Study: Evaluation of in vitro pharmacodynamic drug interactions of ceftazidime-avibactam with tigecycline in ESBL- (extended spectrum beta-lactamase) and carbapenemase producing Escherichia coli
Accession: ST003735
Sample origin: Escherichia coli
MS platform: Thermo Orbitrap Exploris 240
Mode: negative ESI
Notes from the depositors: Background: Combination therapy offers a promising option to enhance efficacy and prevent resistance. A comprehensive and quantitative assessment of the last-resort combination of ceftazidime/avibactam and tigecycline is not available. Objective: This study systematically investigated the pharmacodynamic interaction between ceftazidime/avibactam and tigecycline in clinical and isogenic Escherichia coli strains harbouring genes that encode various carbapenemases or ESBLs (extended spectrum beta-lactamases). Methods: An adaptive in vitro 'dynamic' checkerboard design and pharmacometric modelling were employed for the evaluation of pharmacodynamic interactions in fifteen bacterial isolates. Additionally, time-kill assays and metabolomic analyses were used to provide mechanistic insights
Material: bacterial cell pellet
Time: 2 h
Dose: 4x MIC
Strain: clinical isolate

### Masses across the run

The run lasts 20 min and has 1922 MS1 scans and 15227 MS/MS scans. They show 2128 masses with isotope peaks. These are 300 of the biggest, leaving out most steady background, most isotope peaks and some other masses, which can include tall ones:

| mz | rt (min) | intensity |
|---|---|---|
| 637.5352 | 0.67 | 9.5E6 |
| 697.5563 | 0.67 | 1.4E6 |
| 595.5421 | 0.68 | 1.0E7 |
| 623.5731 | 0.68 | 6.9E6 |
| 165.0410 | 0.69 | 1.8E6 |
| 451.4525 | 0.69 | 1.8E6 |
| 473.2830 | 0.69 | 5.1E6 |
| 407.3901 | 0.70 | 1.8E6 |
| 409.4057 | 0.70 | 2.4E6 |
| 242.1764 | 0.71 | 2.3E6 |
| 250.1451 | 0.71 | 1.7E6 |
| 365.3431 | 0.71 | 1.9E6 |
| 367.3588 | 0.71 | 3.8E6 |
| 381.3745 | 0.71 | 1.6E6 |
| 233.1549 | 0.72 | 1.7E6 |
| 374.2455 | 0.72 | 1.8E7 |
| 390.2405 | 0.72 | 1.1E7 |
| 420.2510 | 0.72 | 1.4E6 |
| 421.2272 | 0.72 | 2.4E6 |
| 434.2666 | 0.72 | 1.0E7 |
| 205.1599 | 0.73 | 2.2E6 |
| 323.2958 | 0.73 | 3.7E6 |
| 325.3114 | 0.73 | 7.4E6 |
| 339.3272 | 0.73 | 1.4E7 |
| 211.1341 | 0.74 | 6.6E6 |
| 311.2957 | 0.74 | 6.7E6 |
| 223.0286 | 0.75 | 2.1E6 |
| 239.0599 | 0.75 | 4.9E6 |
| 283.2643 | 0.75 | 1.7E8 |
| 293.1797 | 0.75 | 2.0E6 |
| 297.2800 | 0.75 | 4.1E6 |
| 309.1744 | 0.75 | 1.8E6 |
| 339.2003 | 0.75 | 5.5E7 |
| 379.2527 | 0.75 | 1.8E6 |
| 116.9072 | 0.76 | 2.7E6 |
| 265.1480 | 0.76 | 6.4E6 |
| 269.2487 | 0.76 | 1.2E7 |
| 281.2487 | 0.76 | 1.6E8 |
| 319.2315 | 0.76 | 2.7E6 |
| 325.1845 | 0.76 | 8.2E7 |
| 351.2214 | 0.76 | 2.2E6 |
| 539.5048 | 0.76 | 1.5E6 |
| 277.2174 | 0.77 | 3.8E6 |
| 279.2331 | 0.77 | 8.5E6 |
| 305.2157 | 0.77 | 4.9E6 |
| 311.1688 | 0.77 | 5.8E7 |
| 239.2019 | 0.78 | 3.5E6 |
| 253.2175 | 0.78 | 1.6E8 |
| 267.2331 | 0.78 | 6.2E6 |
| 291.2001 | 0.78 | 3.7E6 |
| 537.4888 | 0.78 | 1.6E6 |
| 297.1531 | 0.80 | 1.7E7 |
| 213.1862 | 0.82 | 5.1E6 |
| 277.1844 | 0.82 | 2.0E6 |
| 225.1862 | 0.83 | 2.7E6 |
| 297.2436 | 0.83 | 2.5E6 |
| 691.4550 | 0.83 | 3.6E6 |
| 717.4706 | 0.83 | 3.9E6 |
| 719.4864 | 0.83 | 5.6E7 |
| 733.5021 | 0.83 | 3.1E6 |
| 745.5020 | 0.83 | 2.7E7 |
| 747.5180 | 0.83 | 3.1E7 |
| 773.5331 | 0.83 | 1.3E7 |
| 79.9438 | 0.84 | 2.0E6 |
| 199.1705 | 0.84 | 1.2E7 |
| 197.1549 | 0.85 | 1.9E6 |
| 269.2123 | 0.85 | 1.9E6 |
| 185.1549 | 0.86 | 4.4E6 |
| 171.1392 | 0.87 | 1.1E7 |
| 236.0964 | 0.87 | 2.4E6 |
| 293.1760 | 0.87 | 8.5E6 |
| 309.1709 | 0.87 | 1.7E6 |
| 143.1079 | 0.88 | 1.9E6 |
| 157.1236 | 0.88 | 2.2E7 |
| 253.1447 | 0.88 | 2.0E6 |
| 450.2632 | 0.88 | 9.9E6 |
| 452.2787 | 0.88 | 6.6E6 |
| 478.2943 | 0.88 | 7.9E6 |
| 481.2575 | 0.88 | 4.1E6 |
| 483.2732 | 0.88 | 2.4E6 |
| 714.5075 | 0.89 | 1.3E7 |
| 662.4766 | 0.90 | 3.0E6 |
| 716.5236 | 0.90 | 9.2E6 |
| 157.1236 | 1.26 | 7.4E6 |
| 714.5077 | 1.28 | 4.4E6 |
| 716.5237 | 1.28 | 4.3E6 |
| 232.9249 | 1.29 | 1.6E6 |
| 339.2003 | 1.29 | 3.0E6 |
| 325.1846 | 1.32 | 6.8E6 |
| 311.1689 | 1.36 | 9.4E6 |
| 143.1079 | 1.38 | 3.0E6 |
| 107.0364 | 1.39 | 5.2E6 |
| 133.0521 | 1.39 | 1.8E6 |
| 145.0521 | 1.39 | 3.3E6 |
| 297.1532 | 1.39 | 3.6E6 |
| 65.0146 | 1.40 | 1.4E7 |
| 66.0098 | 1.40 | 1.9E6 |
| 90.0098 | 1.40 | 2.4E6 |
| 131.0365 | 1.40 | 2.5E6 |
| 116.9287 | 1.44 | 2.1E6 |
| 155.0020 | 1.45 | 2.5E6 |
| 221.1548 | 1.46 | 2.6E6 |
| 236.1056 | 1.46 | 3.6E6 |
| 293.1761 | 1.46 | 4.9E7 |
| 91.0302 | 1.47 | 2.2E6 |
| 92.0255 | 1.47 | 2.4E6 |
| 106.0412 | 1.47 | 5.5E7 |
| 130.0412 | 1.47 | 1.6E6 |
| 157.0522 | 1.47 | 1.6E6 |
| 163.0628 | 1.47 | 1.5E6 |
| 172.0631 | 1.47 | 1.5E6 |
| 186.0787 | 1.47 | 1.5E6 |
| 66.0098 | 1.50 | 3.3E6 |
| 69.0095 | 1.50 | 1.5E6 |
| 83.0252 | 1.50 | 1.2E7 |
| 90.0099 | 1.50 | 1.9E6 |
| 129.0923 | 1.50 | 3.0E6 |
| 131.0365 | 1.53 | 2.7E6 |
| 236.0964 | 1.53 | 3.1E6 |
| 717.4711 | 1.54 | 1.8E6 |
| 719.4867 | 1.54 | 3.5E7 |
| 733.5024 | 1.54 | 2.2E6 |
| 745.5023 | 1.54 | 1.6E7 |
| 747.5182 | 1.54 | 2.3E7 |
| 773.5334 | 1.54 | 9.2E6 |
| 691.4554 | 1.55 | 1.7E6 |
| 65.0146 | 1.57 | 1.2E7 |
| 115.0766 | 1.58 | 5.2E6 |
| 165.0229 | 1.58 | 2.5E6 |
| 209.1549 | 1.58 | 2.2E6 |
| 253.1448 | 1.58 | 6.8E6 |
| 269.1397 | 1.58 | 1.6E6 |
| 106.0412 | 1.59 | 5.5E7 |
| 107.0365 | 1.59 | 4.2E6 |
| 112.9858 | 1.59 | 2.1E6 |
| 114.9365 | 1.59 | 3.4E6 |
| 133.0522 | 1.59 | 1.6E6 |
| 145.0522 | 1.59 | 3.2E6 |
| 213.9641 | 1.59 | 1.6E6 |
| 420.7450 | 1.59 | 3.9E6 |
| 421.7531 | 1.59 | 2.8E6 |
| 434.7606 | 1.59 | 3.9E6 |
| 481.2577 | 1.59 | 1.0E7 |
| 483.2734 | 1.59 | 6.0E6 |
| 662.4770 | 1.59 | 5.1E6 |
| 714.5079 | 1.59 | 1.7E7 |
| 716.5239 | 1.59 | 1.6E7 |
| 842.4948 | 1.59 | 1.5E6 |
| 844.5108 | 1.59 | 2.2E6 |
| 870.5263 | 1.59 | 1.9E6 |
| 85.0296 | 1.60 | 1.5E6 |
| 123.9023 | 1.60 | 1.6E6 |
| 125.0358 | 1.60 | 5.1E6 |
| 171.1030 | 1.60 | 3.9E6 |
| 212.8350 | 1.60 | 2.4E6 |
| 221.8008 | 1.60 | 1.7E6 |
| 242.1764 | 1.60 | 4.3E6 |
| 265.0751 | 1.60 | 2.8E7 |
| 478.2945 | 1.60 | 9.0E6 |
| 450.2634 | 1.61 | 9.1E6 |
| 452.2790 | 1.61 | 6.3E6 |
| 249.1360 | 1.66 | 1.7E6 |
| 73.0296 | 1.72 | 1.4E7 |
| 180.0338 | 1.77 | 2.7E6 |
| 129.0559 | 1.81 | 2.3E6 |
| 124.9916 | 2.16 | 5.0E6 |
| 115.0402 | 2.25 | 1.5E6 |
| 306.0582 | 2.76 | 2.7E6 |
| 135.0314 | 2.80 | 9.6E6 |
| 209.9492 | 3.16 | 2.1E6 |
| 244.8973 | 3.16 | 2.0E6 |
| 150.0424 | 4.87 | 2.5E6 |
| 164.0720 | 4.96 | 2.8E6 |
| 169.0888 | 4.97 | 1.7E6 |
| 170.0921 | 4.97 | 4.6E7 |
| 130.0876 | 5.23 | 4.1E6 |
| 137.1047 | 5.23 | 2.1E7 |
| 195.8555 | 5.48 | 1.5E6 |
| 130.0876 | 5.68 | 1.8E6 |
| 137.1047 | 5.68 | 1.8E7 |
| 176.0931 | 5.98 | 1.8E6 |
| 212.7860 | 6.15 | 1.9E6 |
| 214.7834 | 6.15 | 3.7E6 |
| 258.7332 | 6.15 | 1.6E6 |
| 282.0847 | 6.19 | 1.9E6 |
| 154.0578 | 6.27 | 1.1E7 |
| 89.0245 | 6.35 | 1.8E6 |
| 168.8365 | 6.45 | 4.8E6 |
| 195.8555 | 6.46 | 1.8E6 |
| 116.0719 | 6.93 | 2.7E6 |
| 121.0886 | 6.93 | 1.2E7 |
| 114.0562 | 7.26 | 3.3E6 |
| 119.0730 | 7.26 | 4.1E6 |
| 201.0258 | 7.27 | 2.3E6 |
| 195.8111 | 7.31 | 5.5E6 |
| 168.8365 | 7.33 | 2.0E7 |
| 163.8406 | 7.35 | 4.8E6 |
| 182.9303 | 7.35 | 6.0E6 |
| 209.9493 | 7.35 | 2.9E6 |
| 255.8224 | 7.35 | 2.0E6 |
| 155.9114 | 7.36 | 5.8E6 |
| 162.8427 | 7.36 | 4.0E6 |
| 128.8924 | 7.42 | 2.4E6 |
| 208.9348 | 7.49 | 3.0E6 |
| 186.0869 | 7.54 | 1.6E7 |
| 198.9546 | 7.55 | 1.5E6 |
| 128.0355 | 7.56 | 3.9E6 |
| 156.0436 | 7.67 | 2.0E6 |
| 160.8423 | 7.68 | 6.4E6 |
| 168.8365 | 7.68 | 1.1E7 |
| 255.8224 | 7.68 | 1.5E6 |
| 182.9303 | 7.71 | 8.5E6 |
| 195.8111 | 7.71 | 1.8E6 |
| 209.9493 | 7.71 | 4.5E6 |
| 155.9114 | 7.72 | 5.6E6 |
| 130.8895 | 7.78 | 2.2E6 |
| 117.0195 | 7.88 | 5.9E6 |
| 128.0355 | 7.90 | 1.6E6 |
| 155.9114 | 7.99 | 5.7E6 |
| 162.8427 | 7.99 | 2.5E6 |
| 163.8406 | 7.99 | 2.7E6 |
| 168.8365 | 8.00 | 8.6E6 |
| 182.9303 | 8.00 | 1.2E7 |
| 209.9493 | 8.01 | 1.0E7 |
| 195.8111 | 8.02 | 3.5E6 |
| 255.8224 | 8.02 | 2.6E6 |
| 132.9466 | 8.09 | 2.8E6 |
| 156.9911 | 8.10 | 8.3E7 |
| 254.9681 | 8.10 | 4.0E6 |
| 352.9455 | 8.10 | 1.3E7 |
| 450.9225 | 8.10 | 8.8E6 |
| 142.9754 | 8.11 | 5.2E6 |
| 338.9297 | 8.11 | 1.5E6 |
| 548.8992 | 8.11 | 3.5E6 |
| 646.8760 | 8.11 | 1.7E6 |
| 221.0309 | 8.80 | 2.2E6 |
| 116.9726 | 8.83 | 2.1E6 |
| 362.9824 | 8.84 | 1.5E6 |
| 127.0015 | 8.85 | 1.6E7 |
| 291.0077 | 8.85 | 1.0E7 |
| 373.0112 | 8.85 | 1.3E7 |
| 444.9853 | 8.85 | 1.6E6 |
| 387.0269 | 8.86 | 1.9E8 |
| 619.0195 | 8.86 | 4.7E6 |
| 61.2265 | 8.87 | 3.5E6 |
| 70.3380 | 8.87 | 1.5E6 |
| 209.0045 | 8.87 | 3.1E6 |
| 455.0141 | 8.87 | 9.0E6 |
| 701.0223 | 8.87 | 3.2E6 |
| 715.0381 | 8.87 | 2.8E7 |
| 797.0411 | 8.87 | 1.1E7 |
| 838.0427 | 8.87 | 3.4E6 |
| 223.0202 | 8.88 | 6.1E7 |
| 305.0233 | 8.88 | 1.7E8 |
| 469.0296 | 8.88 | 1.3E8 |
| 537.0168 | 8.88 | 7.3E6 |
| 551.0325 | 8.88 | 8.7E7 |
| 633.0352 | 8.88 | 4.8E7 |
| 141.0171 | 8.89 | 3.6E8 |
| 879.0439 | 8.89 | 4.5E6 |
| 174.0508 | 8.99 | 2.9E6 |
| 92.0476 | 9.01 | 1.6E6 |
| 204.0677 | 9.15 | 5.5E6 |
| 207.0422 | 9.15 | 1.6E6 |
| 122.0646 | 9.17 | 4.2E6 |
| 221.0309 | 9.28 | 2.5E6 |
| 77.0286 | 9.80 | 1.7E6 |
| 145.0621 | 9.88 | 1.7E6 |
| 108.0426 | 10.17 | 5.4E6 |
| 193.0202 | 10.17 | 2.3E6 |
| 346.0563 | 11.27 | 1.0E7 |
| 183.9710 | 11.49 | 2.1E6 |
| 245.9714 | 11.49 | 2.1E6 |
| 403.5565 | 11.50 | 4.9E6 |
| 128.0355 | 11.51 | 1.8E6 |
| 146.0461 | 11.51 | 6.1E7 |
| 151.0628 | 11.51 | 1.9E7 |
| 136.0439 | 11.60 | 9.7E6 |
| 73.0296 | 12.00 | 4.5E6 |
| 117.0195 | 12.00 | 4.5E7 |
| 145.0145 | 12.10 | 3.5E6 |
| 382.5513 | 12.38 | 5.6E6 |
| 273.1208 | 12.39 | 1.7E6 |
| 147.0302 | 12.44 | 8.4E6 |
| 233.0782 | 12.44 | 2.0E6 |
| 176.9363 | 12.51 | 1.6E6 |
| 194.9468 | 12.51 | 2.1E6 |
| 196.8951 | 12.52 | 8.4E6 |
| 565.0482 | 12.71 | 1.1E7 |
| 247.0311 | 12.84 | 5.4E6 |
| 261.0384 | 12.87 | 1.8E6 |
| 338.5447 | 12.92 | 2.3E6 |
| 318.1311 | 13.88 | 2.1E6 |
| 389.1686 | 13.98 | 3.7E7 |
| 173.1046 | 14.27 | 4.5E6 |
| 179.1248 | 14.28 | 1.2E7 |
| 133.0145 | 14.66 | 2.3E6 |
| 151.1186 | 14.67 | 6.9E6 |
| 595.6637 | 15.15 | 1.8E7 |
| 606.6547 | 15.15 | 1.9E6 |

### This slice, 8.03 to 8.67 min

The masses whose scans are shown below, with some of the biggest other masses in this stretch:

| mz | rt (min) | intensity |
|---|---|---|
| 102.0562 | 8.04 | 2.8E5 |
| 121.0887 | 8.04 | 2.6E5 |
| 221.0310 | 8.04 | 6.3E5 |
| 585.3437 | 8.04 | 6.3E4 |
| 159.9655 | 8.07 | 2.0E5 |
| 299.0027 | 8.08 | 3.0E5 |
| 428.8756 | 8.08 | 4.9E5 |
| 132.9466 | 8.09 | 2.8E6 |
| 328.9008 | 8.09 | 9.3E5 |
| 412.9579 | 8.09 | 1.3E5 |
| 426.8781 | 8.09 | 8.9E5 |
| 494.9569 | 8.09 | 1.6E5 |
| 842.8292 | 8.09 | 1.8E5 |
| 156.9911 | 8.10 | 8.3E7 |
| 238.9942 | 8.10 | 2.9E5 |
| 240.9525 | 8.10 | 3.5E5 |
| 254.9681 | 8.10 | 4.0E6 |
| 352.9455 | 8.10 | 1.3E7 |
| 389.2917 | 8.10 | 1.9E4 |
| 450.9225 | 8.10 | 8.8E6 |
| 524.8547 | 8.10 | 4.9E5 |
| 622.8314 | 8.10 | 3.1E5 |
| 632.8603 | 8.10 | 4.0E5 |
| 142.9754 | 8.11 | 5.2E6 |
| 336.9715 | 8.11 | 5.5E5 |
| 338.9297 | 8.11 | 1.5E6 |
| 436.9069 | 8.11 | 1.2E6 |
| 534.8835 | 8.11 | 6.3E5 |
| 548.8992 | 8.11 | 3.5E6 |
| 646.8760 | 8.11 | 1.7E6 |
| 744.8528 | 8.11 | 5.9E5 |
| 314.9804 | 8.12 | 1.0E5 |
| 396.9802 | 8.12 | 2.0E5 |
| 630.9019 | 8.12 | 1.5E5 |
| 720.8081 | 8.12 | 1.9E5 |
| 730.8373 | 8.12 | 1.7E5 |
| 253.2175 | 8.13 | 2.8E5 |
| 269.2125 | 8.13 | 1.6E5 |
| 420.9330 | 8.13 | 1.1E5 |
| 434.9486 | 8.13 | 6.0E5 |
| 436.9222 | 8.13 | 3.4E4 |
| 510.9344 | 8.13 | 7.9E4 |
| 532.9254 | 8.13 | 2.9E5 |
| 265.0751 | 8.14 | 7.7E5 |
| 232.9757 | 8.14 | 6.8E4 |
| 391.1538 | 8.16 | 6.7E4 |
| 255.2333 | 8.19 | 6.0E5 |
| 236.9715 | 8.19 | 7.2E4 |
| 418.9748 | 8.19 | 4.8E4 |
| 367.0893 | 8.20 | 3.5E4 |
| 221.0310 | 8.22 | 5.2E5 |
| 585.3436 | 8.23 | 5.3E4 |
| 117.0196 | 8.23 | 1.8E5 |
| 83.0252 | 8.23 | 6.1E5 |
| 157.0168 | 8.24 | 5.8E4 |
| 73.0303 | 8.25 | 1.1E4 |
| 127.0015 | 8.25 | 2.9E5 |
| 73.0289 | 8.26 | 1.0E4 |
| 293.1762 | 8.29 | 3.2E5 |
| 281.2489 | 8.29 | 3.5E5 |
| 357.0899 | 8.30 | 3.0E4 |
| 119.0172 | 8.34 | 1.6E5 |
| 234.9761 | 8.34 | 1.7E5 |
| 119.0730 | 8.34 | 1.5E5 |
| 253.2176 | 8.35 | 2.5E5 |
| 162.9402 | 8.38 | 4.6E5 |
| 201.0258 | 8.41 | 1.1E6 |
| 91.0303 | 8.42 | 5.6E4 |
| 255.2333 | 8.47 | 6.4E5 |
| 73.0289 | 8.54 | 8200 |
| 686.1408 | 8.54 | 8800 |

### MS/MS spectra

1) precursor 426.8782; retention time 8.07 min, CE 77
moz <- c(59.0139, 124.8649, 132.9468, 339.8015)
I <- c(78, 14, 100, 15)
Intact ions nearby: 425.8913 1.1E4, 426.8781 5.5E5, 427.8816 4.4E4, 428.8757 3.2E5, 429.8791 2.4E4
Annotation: Reads as inorganic or metal-containing ion.

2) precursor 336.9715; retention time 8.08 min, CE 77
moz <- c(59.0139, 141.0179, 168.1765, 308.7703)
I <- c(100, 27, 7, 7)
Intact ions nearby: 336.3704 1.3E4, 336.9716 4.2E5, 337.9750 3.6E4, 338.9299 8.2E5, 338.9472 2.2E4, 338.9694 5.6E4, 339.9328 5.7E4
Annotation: Probably not a sample metabolite as such: salt cluster ion, C8H12O8NaK2-. A better scan would help confirm this.

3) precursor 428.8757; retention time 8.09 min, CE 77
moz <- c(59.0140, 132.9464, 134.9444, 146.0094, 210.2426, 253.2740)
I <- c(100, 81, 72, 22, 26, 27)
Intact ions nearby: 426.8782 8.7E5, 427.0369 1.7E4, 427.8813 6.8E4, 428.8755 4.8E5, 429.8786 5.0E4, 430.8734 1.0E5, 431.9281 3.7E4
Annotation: Tentative composition C16H6BrCl2O5-. What was isolated is the M+2 isotope of that ion.

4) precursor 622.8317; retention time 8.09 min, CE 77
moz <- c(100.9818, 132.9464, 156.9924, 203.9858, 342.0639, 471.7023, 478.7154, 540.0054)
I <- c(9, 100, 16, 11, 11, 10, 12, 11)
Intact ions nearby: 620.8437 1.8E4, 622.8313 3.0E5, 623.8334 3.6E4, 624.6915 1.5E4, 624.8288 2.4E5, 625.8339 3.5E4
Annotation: Reads as inorganic or metal-containing ion.

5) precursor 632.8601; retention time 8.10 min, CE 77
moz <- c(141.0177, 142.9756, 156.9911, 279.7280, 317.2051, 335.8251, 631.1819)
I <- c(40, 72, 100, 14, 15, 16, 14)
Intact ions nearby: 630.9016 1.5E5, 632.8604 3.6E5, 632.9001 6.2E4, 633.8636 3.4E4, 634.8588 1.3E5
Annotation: Probably not a sample metabolite as such: salt cluster ion, C10H17O14SCl2Na4K2-.

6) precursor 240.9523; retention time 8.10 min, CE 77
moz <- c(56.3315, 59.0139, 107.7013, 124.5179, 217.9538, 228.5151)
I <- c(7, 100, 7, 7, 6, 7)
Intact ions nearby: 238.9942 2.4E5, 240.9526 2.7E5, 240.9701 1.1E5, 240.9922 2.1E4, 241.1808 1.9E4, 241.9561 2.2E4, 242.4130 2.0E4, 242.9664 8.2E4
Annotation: Probably not a sample metabolite as such: salt cluster ion, C5H7O6K2-. A better scan would help confirm this.

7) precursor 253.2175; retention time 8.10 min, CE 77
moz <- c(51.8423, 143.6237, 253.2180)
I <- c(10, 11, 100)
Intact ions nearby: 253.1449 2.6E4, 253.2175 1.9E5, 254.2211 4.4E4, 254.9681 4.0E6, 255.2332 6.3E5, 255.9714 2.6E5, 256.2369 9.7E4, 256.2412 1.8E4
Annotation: Ion formula C16H29O2-; adduct and structure open. A better scan would help confirm this.

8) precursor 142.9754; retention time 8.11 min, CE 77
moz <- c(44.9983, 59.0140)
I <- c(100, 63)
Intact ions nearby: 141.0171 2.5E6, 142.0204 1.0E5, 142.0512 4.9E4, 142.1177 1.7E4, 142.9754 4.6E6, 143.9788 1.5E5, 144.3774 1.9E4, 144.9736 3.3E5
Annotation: Probably not a sample metabolite as such: salt cluster ion, C3H4O4K-.

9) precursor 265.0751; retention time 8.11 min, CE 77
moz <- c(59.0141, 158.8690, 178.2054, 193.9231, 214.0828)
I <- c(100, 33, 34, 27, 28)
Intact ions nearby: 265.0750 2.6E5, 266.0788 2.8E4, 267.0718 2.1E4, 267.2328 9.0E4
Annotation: Tentative composition C10H17O6S-. A better scan would help confirm this.

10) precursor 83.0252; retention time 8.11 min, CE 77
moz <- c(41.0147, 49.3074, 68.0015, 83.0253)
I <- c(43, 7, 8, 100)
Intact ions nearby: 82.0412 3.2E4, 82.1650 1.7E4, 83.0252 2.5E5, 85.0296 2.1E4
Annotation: C3H3N2O-; most likely C3H4N2O as [M-H]-. No structure assigned.
Ranked candidates for C3H4N2O [M-H]-: N-cyanoacetamide, CC(=O)NC#N 43%; something else 57%
Peak assignments: m/z 68.0015 C2N2O-•; m/z 83.0253 C3H3N2O- precursor

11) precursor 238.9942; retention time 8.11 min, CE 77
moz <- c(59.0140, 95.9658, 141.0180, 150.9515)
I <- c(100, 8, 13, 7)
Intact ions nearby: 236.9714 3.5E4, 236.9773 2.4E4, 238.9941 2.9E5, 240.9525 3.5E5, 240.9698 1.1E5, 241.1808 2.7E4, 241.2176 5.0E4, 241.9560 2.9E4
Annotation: Tentative composition C11H8ClO2S-.
Ranked candidates for C11H9ClO2S [M-H]-: tianafac, Cc1c(CC(=O)O)sc2ccc(Cl)cc12 37%; something else 63%
Peak assignments: m/z 59.0140 C2H3O2-

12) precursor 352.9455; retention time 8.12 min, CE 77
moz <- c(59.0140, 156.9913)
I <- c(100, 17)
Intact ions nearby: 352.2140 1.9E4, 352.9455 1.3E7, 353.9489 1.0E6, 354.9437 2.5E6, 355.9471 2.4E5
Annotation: Probably not a sample metabolite as such: salt cluster ion, C6H12O10PK2-.

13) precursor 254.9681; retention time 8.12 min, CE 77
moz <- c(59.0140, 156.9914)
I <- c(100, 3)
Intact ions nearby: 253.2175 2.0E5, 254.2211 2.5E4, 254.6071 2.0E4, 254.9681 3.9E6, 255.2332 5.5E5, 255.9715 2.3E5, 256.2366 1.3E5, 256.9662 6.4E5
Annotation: Probably not a sample metabolite as such: salt cluster ion, C6H9O6K2-.

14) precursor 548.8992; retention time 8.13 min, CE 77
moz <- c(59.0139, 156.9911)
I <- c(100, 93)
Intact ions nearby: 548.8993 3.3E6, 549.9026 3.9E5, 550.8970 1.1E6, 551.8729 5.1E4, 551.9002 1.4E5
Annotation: Probably not a sample metabolite as such: salt cluster ion, C6H8O14F6P2Na3-.

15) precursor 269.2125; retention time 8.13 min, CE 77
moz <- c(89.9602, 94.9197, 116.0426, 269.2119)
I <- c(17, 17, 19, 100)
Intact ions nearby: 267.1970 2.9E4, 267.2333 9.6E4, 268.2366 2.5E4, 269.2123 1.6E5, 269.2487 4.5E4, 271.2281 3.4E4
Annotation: Tentative composition C16H29O3-.

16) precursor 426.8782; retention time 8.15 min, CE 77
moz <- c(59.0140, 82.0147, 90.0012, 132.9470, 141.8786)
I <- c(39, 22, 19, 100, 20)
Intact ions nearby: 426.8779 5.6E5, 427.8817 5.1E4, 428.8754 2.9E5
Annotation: Tentative composition C16H6BrCl2O5-. A better scan would help confirm this.

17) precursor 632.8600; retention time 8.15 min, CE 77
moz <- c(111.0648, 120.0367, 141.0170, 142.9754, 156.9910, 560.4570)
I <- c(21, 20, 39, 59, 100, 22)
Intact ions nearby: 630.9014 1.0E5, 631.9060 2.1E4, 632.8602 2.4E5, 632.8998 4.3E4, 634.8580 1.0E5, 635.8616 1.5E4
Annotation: Probably not a sample metabolite as such: salt cluster ion, C10H17O14SCl2Na4K2-.

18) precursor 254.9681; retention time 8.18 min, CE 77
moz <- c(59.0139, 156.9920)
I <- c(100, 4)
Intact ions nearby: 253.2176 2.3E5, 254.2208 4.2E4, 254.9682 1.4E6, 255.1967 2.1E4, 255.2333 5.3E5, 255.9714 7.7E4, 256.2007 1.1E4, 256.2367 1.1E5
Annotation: Probably not a sample metabolite as such: salt cluster ion, C6H9O6K2-. A better scan would help confirm this.

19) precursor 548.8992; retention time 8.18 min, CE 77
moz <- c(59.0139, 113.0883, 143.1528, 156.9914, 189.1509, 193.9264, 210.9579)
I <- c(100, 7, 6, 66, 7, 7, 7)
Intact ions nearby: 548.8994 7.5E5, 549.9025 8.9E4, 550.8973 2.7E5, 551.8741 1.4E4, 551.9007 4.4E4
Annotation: Probably not a sample metabolite as such: salt cluster ion, C6H8O14F6P2Na3-.

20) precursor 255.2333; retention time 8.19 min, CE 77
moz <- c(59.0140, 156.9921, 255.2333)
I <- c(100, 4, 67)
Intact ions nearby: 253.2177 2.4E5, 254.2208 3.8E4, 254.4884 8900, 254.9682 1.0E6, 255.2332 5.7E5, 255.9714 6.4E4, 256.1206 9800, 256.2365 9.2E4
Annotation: C16H31O2-; most likely C16H32O2 as [M-H]-. No structure assigned. The spectrum may be mixed.
Ranked candidates for C16H32O2 [M-H]-: Tetradecyl acetate, CCCCCCCCCCCCCCOC(C)=O 20%; tetradecan-2-yl acetate, CCCCCCCCCCCCC(C)OC(C)=O 4%; something else 76%
Peak assignments: m/z 59.0140 C2H3O2-; m/z 255.2333 C16H31O2- precursor

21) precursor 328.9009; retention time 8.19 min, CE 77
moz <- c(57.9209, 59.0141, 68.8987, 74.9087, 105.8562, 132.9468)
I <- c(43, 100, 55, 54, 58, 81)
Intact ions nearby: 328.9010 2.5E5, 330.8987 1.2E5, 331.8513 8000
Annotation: Reads as inorganic or metal-containing ion.

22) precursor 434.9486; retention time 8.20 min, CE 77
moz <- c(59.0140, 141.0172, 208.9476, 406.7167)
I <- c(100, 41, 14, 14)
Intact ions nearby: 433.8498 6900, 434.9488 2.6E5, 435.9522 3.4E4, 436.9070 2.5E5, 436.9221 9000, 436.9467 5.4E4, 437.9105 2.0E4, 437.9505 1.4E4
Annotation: Probably not a sample metabolite as such: salt cluster ion, C8H15O12PNaK2-. A better scan would help confirm this.

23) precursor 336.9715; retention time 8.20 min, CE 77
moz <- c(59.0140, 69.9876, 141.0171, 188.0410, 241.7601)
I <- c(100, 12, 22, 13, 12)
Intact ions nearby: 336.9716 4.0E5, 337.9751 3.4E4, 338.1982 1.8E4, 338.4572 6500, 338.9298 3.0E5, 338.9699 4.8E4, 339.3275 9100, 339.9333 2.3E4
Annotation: Probably not a sample metabolite as such: salt cluster ion, C8H12O8NaK2-. A better scan would help confirm this.

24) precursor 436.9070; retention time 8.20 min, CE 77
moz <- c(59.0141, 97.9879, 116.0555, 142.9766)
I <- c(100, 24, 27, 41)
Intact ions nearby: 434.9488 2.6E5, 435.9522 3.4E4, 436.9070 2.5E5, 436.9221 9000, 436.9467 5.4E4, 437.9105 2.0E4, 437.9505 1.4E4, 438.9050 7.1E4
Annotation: Elutes with scan 16, and the two masses fit one molecule, C16H6BrClO5, as [M+Cl]- there and [M+HCOO]- here. Going by this scan only: Probably not a sample metabolite as such: salt cluster ion, C5H7O14PNa5-. A better scan would help confirm this.

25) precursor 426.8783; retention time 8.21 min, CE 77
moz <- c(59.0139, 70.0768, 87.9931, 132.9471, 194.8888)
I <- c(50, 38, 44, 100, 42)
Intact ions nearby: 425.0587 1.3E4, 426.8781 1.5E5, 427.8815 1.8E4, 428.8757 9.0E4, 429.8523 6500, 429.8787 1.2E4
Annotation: Tentative composition C16H6BrCl2O5-. A better scan would help confirm this.

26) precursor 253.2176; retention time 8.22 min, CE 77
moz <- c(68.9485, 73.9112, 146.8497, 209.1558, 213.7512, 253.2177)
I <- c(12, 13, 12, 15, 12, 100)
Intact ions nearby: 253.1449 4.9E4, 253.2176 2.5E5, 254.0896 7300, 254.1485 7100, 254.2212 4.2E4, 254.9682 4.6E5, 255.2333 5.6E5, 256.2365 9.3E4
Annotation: C16H29O2-; most likely C16H30O2 as [M-H]-. No structure assigned.

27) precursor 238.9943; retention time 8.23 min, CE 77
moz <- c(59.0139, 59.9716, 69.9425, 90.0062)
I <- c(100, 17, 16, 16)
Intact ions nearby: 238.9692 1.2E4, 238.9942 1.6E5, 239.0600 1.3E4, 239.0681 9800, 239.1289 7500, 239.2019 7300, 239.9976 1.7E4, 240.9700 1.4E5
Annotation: Probably not a sample metabolite as such: salt cluster ion, C4H9O8PNa-. A better scan would help confirm this.

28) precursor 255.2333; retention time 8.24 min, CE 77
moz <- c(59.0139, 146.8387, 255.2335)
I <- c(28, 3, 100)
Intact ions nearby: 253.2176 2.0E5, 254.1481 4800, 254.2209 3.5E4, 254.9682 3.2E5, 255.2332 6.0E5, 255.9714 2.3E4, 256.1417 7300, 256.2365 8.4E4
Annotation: Ion formula C16H31O2-; adduct and structure open. A better scan would help confirm this.
Ranked candidates for C16H32O2 [M-H]-: Tetradecyl acetate, CCCCCCCCCCCCCCOC(C)=O 18%; tetradecan-2-yl acetate, CCCCCCCCCCCCC(C)OC(C)=O 4%; something else 78%
Peak assignments: m/z 59.0139 C2H3O2-; m/z 255.2335 C16H31O2- precursor

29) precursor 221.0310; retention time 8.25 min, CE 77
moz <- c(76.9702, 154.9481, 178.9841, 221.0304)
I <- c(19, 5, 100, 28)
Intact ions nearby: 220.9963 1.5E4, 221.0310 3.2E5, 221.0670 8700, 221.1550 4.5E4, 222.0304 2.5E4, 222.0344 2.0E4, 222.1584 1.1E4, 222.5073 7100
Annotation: Reads as inorganic or metal-containing ion.

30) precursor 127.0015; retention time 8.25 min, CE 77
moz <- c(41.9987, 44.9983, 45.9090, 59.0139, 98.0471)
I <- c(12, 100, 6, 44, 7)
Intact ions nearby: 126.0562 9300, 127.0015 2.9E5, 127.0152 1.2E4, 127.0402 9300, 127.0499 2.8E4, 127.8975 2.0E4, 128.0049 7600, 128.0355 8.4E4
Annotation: Probably not a sample metabolite as such: salt cluster ion, C3H4O4Na-.

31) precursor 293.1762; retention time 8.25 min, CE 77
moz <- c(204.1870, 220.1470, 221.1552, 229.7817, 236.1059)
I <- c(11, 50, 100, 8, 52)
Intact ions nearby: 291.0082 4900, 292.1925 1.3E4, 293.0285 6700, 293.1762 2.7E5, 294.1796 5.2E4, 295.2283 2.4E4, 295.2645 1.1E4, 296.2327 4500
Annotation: Formula candidates: C17H25O4-, score 0.90. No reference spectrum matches.

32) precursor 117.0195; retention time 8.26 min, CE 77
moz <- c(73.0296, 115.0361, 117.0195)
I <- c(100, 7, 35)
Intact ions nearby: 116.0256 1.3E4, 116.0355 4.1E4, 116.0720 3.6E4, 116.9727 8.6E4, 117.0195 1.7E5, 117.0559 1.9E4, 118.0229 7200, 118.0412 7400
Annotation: Ion formula C4H5O4-; adduct and structure open. A better scan would help confirm this.
Peak assignments: m/z 73.0296 C3H5O2- loss of CO2; m/z 117.0195 C4H5O4- precursor

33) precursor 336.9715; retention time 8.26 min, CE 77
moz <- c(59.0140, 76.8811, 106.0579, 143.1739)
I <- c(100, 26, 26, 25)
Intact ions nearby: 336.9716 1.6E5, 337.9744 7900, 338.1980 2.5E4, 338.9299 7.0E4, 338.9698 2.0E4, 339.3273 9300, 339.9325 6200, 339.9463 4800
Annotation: Probably not a sample metabolite as such: salt cluster ion, C8H12O8NaK2-. A better scan would help confirm this.

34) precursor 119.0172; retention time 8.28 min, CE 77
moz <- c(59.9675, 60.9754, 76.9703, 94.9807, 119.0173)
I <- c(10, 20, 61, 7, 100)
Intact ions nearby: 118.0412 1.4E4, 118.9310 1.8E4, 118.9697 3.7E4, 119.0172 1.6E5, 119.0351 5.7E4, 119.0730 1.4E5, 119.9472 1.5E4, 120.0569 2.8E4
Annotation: Tentative composition C4H7O2S-. Class: Sulfonyls. The spectrum may be mixed.
Peak assignments: m/z 60.9754 CHOS- loss of C3H6O; m/z 76.9703 CHO2S- loss of C3H6; m/z 119.0173 C4H7O2S- precursor

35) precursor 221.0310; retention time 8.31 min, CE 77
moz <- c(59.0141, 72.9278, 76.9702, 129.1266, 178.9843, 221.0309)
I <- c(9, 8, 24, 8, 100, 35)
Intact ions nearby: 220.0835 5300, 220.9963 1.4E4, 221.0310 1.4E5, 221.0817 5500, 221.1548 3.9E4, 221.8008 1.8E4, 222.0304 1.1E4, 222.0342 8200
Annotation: Reads as inorganic or metal-containing ion.

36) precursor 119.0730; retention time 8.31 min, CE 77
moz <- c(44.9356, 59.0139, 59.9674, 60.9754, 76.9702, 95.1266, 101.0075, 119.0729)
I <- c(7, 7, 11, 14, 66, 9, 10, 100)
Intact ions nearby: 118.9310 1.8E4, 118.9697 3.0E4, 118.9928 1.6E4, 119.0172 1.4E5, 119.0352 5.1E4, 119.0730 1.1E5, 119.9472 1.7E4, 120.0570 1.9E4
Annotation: Reads as inorganic or metal-containing ion. The spectrum may be mixed.

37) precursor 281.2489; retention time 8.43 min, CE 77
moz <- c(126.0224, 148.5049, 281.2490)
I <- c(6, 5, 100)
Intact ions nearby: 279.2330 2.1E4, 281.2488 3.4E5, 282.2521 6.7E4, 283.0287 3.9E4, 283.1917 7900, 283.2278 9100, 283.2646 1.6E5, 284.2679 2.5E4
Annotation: Tentative composition C18H33O2-. A better scan would help confirm this.

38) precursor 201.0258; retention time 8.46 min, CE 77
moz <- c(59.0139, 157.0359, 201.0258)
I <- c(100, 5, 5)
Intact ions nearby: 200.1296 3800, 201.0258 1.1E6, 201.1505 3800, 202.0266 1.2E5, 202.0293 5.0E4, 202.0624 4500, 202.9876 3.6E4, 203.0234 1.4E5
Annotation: Formula candidates: C5H13O4S2-, score 0.14. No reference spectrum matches.

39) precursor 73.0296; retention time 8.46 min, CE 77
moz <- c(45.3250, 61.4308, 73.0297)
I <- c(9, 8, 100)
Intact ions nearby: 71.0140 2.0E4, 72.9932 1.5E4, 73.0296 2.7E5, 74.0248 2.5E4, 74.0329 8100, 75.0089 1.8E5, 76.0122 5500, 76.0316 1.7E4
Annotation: Ion formula C3H5O2-; adduct and structure open. A better scan would help confirm this.

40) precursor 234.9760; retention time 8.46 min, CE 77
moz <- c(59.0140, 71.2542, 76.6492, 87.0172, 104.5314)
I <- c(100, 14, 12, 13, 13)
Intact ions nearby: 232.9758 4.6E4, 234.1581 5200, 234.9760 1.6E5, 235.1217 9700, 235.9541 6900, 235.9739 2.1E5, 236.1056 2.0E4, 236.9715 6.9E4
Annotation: Reads as inorganic or metal-containing ion. A better scan would help confirm this.

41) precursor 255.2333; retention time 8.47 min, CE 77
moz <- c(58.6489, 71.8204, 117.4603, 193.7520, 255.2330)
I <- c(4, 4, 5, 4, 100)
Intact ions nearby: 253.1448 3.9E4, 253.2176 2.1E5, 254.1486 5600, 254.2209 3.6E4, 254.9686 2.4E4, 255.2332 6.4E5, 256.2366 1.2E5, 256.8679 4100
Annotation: Ion formula C16H31O2-; adduct and structure open. A better scan would help confirm this.

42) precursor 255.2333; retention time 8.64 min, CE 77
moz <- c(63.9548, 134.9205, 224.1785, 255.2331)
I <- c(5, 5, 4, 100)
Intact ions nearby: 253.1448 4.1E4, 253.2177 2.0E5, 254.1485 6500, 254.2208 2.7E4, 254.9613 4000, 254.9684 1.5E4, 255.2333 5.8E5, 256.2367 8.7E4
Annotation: Ion formula C16H31O2-; adduct and structure open.

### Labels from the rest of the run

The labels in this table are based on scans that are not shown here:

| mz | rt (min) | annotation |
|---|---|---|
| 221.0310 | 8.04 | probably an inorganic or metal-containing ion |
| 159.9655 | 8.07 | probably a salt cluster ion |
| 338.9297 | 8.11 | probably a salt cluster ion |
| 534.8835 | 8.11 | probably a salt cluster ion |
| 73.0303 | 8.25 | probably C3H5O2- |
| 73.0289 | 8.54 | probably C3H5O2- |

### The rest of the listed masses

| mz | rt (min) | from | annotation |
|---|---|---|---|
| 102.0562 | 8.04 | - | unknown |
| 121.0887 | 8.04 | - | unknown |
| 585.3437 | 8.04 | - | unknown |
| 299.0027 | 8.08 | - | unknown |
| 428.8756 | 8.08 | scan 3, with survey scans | probably an isotope peak of 426.8781 |
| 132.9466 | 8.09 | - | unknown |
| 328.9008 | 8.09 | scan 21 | probably an inorganic or metal-containing ion |
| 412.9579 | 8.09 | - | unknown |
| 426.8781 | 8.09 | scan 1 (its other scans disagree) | probably an inorganic or metal-containing ion |
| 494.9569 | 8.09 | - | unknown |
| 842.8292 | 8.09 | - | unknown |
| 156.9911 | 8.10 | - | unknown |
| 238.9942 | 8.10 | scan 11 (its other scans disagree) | tentatively C11H8ClO2S- |
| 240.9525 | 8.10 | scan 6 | probably a salt cluster ion |
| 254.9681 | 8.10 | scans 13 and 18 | probably a salt cluster ion |
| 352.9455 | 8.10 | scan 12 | probably a salt cluster ion |
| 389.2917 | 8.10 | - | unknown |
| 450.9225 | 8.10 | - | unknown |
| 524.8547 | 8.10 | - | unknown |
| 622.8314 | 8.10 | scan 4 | probably an inorganic or metal-containing ion |
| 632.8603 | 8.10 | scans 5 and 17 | probably a salt cluster ion |
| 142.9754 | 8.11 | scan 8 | probably a salt cluster ion |
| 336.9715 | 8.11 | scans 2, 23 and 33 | probably a salt cluster ion |
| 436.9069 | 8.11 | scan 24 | probably a salt cluster ion |
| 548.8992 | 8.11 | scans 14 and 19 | probably a salt cluster ion |
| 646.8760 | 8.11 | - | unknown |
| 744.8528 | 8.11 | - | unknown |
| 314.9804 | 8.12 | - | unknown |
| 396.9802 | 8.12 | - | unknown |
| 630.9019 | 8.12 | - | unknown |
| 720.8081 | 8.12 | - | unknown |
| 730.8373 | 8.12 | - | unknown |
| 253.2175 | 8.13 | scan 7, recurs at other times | probably C16H29O2- (perhaps background, or a peak's tail) |
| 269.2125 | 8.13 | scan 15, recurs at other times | tentatively C16H29O3- (perhaps background, or a peak's tail) |
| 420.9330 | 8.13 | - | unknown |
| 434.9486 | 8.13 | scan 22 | probably a salt cluster ion |
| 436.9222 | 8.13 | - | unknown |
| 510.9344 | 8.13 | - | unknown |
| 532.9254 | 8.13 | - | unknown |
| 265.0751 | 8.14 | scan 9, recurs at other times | tentatively C10H17O6S- (perhaps background, or a peak's tail) |
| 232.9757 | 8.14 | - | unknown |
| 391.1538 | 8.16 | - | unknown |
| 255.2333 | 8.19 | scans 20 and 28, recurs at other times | probably C16H32O2 [M-H]- (the spectrum may be mixed) (perhaps background, or a peak's tail) |
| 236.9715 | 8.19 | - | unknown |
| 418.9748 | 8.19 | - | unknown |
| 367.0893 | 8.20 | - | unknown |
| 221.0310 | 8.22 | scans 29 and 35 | probably an inorganic or metal-containing ion |
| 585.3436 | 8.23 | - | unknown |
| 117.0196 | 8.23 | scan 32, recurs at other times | probably C4H5O4- (perhaps background, or a peak's tail) |
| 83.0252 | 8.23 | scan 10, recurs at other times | probably C3H4N2O [M-H]- (perhaps background, or a peak's tail) |
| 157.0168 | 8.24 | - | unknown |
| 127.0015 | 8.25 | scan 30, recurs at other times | probably a salt cluster ion (perhaps background, or a peak's tail) |
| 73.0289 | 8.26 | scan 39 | probably C3H5O2- |
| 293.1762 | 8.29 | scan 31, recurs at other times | unknown (perhaps background, or a peak's tail) |
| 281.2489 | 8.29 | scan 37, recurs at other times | tentatively C18H33O2- (perhaps background, or a peak's tail) |
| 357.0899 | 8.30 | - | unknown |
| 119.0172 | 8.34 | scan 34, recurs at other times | tentatively C4H7O2S- (the spectrum may be mixed) (perhaps background, or a peak's tail) |
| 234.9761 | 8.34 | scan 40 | probably an inorganic or metal-containing ion |
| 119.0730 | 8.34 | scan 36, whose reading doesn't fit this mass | unknown |
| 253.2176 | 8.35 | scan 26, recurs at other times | probably C16H30O2 [M-H]- (perhaps background, or a peak's tail) |
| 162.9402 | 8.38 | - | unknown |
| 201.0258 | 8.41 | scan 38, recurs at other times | unknown (perhaps background, or a peak's tail) |
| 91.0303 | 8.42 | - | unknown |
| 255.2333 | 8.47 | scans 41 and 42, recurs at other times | probably C16H31O2- (perhaps background, or a peak's tail) |
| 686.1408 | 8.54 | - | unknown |